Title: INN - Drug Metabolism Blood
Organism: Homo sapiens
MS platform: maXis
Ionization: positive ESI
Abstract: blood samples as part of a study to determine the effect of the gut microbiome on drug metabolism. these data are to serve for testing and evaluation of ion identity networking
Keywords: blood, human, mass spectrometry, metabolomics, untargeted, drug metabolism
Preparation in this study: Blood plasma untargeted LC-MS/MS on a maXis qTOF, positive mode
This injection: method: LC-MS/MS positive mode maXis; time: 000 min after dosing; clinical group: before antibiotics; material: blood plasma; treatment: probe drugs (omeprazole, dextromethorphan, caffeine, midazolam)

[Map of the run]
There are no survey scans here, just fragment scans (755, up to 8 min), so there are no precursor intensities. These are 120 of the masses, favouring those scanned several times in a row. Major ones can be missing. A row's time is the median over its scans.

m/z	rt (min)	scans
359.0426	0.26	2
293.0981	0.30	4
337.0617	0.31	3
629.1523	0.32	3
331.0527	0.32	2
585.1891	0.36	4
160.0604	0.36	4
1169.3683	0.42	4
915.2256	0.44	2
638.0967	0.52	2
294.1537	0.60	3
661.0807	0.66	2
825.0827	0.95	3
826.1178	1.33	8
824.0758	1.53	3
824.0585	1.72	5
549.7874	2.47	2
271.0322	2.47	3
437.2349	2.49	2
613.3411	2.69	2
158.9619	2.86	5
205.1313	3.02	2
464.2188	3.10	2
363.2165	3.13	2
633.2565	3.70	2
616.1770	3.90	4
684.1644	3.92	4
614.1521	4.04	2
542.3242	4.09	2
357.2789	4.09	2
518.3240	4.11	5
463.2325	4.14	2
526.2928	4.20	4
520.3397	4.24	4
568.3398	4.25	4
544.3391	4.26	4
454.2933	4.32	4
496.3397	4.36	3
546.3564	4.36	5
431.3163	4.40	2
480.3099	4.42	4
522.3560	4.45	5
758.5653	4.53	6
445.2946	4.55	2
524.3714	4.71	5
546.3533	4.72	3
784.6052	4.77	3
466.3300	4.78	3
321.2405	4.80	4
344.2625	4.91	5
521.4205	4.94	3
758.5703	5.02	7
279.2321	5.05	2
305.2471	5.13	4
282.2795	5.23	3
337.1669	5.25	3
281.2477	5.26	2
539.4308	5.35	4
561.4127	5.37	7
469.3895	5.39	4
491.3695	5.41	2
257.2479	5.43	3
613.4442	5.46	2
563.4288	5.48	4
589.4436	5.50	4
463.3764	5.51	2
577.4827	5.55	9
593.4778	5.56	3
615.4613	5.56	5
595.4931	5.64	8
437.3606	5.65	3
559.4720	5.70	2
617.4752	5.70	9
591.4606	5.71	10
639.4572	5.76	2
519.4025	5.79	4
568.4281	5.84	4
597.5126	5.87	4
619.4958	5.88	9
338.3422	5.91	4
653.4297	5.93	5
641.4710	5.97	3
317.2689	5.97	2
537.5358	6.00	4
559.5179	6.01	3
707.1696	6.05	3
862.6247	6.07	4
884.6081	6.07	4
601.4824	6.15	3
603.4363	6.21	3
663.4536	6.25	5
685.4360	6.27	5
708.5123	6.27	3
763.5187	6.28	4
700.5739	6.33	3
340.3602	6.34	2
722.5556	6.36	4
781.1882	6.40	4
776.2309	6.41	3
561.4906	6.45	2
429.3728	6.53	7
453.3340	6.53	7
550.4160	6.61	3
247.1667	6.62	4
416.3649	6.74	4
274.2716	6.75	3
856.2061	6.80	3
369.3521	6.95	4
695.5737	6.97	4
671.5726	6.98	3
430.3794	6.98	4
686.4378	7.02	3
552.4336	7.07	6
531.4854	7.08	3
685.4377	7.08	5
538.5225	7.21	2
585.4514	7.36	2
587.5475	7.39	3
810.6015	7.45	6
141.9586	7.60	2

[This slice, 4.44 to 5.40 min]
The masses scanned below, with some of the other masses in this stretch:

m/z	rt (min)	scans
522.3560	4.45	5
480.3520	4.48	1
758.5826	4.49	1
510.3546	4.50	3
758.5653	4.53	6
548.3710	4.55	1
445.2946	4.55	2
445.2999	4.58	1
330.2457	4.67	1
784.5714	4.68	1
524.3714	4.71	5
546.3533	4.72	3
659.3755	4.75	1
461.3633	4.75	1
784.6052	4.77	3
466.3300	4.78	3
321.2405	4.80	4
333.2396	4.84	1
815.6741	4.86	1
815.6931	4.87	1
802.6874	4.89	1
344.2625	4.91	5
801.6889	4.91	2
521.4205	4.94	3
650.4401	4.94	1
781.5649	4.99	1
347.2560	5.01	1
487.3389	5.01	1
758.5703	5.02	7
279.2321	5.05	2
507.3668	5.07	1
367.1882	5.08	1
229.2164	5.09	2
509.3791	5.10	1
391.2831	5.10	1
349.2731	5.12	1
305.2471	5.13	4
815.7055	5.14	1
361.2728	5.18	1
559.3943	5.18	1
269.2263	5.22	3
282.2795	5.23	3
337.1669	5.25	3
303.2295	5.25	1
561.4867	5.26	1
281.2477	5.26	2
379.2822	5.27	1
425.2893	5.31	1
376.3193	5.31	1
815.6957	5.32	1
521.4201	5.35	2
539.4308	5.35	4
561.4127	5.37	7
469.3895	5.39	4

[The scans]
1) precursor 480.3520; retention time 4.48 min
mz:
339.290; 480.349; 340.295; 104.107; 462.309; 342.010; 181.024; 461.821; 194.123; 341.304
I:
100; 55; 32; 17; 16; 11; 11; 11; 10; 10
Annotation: Low-mass fragments fit 104.107 C5H14NO+. Possible markers: 104.107 (choline).

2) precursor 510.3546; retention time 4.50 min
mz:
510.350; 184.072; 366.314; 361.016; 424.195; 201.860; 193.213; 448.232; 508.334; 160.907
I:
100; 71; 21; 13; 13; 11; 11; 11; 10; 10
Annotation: Lipid: LPC 17:0 (C25H52NO7P, [M+H]+).
Annotated peaks:
- 366.314 C19H45NO3P+ (loss of C6H8O4)
- 510.350 precursor

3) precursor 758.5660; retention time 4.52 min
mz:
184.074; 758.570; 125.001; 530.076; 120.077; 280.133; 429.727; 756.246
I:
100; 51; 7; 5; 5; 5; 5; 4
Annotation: PC 34:2, C42H80NO8P, [M+H]+; phosphatidylcholine by its class-specific fragments.
Annotated peaks:
- 280.133 C18H18NO2+
- 758.570 precursor

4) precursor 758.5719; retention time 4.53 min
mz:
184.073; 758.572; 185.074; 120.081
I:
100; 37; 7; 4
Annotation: Fragments are those of a phosphatidylcholine. Mass fits PC 34:2, C42H80NO8P, as [M+H]+.
Annotated peaks:
- 120.081 C8H10N+
- 184.073 C5H15NO4P+
- 758.572 precursor

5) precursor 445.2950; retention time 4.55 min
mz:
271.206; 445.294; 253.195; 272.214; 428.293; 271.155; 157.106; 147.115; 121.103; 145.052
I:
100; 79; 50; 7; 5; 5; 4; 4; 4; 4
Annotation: C27H41O5+; most likely C27H40O5 as [M+H]+. No structure assigned. Confidence 0.93. Likely class: Steroids and steroid derivatives.
Annotated peaks:
- 253.195 C19H25+ (loss of C8H16O5)
- 271.206 C19H27O+ (loss of C8H14O4)
- 445.294 precursor

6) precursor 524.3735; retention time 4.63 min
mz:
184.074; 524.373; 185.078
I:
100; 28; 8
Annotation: C26H54NO7P, seen as [M+H]+: LPC 18:0 or its isomer PC O-18:0. The isomer LPC 18:0 fits about as well.
Annotated peaks:
- 184.074 C5H15NO4P+
- 524.373 precursor

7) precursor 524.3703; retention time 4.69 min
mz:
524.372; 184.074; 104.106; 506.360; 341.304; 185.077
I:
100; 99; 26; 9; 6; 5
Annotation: Lipid: LPC 18:0 (C26H54NO7P, [M+H]+).
Annotated peaks:
- 104.106 C5H14NO+
- 184.074 C5H15NO4P+
- 341.304 C21H41O3+ (loss of C5H14NO4P)
- 506.360 C26H53NO6P+ (loss of H2O)
- 524.372 precursor

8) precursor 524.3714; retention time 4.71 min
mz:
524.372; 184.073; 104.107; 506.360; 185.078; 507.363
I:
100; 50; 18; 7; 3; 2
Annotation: Lipid: LPC 18:0 (C26H54NO7P, [M+H]+).
Annotated peaks:
- 104.107 C5H14NO+
- 184.073 C5H15NO4P+
- 506.360 C26H53NO6P+ (loss of H2O)
- 524.372 precursor

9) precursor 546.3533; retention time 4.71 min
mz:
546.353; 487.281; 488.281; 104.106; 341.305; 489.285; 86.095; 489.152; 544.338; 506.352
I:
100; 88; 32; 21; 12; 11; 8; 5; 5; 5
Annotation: Elutes with scan 6, and together they fit one molecule, C26H54NO7P, as [M+H]+ there and [M+Na]+ here. Tentatively the lipid LPC 18:0 (C26H54NO7P, [M+Na]+). A better scan would help confirm this. Confidence 0.62.
Annotated peaks:
- 341.305 C21H41O3+
- 487.281 C23H45NaO7P+ (loss of C3H9N)
- 546.353 precursor

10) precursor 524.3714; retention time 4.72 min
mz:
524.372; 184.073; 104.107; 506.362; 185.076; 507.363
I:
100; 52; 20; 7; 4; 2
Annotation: [M+H]+ of LPC 18:0, C26H54NO7P (rule-based lipid annotation).
Annotated peaks:
- 104.107 C5H14NO+
- 184.073 C5H15NO4P+
- 506.362 C26H53NO6P+ (loss of H2O)
- 524.372 precursor

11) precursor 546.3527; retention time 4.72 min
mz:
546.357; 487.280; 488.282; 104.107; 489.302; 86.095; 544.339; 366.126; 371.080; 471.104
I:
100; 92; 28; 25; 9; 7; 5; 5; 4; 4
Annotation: Comes out with scan 6, and together they fit one molecule, C26H54NO7P, as [M+H]+ there and [M+Na]+ here. Going by this scan only: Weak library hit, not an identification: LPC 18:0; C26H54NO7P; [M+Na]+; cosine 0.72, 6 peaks. Tentative formulas, best first: C26H54NNaO7P+, score 0.13. Low-mass fragments fit 104.107 C5H14NO+. Possible markers: 104.107 (choline).

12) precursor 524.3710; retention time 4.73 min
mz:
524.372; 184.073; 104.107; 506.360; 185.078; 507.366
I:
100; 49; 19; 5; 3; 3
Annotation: Lipid: LPC 18:0 (C26H54NO7P, [M+H]+).
Annotated peaks:
- 104.107 C5H14NO+
- 184.073 C5H15NO4P+
- 506.360 C26H53NO6P+ (loss of H2O)
- 524.372 precursor

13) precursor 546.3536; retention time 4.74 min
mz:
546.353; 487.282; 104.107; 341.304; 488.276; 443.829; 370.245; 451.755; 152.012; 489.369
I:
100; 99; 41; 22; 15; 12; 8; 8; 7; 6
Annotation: Appears at about the same time as scan 6, and together they fit one molecule, C26H54NO7P, as [M+H]+ there and [M+Na]+ here. So this ion is probably C26H54NNaO7P+.

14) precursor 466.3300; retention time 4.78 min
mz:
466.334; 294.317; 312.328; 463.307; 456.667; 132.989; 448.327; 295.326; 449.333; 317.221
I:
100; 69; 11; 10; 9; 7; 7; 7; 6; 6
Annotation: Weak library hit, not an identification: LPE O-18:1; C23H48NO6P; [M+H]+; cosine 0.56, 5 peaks. Tentative formulas, best first: C23H49NO6P+, score 0.21.

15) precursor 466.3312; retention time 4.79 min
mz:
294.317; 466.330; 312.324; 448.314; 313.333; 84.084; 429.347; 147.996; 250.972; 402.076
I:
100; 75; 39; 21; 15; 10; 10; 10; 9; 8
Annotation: Best ion formula, uncertain: C23H49NO6P+.

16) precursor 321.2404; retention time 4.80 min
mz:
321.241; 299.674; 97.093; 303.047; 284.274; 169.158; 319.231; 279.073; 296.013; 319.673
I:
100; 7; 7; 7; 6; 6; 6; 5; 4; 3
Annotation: The ion is C18H34NaO3+. Another ion of the same compound would help confirm this.

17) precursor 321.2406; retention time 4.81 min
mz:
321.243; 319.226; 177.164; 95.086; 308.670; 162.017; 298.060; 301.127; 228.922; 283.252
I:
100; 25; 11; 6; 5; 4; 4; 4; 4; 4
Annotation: The ion is C20H33O3+. A better scan would help confirm this.

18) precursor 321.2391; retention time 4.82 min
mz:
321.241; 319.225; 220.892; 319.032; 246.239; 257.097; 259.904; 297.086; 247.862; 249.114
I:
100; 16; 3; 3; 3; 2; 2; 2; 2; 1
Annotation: Best ion formula, uncertain: C18H34NaO3+. Another ion of the same compound would help confirm this.

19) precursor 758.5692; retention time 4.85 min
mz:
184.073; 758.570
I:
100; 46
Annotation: Fragments are those of a phosphatidylcholine. Mass fits PC 34:2, C42H80NO8P, as [M+H]+. Only the total of carbons and double bonds is known.
Annotated peaks:
- 184.073 C5H15NO4P+
- 758.570 precursor

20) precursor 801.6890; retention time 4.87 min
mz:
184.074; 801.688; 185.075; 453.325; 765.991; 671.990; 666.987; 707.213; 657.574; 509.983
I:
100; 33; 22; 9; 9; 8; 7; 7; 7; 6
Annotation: Lipid: SM 41:1;O2 (C46H93N2O6P, [M+H]+).
Annotated peaks:
- 184.074 C5H15NO4P+
- 801.688 precursor

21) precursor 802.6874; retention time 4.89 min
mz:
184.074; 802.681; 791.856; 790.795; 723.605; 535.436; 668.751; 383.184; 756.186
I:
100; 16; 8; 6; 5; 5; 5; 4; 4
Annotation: Best ion formula, uncertain: C46H94N2O6P+. What was isolated is the M+1 isotope of that ion.

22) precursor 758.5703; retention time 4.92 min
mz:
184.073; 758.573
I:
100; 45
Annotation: [M+H]+ of PC 34:2, C42H80NO8P (rule-based lipid annotation). Sum composition; the individual chains are not resolved.
Annotated peaks:
- 184.073 C5H15NO4P+
- 758.573 precursor

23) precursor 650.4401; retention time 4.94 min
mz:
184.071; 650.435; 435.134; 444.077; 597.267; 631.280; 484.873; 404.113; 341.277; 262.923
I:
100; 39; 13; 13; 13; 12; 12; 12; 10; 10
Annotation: Best ion formula, uncertain: C33H65NO9P+.

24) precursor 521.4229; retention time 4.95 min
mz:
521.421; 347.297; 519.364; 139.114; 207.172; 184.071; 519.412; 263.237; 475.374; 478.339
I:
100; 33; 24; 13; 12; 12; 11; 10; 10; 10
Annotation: No annotation.

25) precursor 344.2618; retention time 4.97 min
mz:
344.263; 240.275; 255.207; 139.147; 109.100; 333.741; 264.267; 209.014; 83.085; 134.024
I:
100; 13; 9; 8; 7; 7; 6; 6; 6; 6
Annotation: Low-mass fragments fit 139.147 C10H19+, 83.085 C6H11+.

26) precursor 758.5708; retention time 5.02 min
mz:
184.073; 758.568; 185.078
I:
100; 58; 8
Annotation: Tentatively the lipid PC 34:2 (C42H80NO8P, [M+H]+). Confidence 0.54.
Annotated peaks:
- 184.073 C5H15NO4P+
- 758.568 precursor

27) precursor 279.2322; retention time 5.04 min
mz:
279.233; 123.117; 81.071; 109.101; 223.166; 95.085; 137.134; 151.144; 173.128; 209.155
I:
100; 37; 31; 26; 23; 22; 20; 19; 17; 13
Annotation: The ion is C18H31O2+.

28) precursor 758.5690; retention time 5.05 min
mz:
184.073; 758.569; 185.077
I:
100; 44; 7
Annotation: C42H81NO8P+; most likely C42H80NO8P as [M+H]+. No structure assigned. Confidence 0.98.
Annotated peaks:
- 184.073 C5H15NO4P+
- 758.569 precursor

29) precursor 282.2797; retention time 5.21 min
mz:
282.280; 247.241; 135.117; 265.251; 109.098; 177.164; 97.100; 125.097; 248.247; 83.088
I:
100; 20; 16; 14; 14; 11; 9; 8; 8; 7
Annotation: Likely the lipid FA 18:1 amide (C18H35NO, [M+H]+).

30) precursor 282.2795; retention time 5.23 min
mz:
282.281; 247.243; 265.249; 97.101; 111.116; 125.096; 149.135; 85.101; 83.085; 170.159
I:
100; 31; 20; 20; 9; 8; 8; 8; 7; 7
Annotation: Low-mass fragments fit 125.096 C8H13O+, 111.116 C8H15+, 97.101 C7H13+, 85.101 C6H13+, 83.085 C6H11+.

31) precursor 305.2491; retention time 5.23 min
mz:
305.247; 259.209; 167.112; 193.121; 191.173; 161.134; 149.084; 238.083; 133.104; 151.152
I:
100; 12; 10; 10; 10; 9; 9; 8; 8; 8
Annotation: Best ion formula, uncertain: C20H33O2+. A better scan would help confirm this.

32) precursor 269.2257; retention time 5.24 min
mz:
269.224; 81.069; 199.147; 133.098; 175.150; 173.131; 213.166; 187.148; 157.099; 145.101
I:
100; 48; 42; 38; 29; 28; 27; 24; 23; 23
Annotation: Low-mass fragments fit 145.101 C11H13+, 81.069 C6H9+.

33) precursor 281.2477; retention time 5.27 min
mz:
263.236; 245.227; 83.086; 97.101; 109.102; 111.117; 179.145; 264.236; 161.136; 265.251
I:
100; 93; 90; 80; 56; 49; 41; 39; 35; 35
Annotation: C18H33O2+; most likely C18H32O2 as [M+H]+. No structure assigned. Confidence 0.79.
Annotated peaks:
- 83.086 C6H11+ (loss of C12H22O2)
- 97.101 C7H13+ (loss of C11H20O2)
- 109.102 C8H13+ (loss of C10H20O2)
- 111.117 C8H15+ (loss of C10H18O2)
- 263.236 C18H31O+ (loss of H2O)

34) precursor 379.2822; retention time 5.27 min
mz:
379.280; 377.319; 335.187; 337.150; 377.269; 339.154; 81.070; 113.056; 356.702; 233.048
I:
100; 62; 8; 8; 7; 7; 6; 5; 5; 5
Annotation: Low-mass fragments fit 81.070 C6H9+.

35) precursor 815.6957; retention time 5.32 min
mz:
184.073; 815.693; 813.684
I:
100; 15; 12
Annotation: Level 3: SM 42:1;O2 | C47H95N2O6P | [M+H]+. Sum composition; the individual chains are not resolved.
Annotated peaks:
- 184.073 C5H15NO4P+
- 815.693 precursor

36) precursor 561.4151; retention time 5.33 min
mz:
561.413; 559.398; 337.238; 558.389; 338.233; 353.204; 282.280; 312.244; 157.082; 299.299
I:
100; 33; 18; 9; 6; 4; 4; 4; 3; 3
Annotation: Best ion formula, uncertain: C34H57O6+.

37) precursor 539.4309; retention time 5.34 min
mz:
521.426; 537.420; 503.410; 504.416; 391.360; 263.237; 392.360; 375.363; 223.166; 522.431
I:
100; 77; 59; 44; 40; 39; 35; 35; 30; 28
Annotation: Best ion formula, uncertain: C32H59O6+. A better scan would help confirm this.

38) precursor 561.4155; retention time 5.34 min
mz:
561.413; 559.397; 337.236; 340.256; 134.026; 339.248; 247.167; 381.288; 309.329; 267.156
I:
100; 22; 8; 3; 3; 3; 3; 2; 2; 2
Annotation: Best ion formula, uncertain: C32H58NaO6+. A better scan would help confirm this.

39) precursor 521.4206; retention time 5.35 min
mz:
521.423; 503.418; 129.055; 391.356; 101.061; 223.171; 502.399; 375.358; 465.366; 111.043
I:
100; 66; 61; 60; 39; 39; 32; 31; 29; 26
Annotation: Low-mass fragments fit 129.055 C6H9O3+.

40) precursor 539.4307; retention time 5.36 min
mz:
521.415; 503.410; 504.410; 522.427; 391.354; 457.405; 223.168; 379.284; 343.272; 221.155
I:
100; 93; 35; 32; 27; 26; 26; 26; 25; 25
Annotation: Best ion formula, uncertain: C32H59O6+.

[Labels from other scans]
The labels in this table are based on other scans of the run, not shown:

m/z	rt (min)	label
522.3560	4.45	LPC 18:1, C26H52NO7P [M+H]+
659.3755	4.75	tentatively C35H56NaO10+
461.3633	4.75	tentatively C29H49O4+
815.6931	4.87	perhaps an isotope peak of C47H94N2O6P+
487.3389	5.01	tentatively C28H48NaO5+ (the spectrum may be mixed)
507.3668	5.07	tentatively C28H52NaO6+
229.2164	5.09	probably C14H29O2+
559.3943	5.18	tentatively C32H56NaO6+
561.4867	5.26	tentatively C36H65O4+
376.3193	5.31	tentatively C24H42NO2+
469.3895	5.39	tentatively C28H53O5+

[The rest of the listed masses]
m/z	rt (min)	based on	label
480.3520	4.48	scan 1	not assigned
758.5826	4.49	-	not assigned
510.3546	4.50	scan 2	LPC 17:0, C25H52NO7P [M+H]+
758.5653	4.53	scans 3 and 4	PC 34:2, C42H80NO8P [M+H]+
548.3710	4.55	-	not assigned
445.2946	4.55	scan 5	probably C27H40O5 [M+H]+
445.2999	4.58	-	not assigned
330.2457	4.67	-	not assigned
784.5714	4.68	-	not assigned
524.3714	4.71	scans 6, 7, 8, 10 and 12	putatively LPC 18:0 or its isomer PC O-18:0, C26H54NO7P [M+H]+
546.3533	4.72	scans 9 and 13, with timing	probably [M+Na]+ of the molecule that gives 524.3714 (putatively LPC 18:0 or its isomer PC O-18:0)
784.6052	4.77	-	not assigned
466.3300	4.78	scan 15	tentatively C23H49NO6P+
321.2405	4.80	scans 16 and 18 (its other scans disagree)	probably C18H34NaO3+
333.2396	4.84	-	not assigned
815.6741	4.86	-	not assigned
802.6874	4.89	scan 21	perhaps an isotope peak of C46H94N2O6P+
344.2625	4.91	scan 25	not assigned
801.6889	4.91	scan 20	SM 41:1;O2, C46H93N2O6P [M+H]+
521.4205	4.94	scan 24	not assigned
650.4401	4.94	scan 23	tentatively C33H65NO9P+
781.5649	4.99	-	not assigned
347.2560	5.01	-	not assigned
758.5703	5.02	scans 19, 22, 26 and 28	PC 34:2, C42H80NO8P [M+H]+
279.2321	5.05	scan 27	probably C18H31O2+
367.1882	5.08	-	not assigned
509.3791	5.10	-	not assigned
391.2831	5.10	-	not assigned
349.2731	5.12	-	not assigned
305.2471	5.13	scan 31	tentatively C20H33O2+
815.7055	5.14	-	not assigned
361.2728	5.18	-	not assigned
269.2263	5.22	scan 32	not assigned
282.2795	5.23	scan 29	likely FA 18:1 amide, C18H35NO [M+H]+, usually a lab contaminant
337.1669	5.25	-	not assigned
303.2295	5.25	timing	probably [M+Na]+ of the molecule that gives 281.2477 (C18H32O2)
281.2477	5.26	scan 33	probably C18H32O2 [M+H]+
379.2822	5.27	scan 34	not assigned
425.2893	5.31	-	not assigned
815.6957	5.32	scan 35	SM 42:1;O2, C47H95N2O6P [M+H]+
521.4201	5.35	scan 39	not assigned
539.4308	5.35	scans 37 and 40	tentatively C32H59O6+
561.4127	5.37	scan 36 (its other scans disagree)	tentatively C34H57O6+

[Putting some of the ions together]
- At 4.71 min, 2 masses probably come from one molecule, putatively LPC 18:0 or its isomer PC O-18:0 (C26H54NO7P): 524.3714 [M+H]+ and 546.3533 [M+Na]+.
- At 5.26 min, 2 masses probably come from one molecule, C18H32O2: 281.2477 [M+H]+ and 303.2295 [M+Na]+.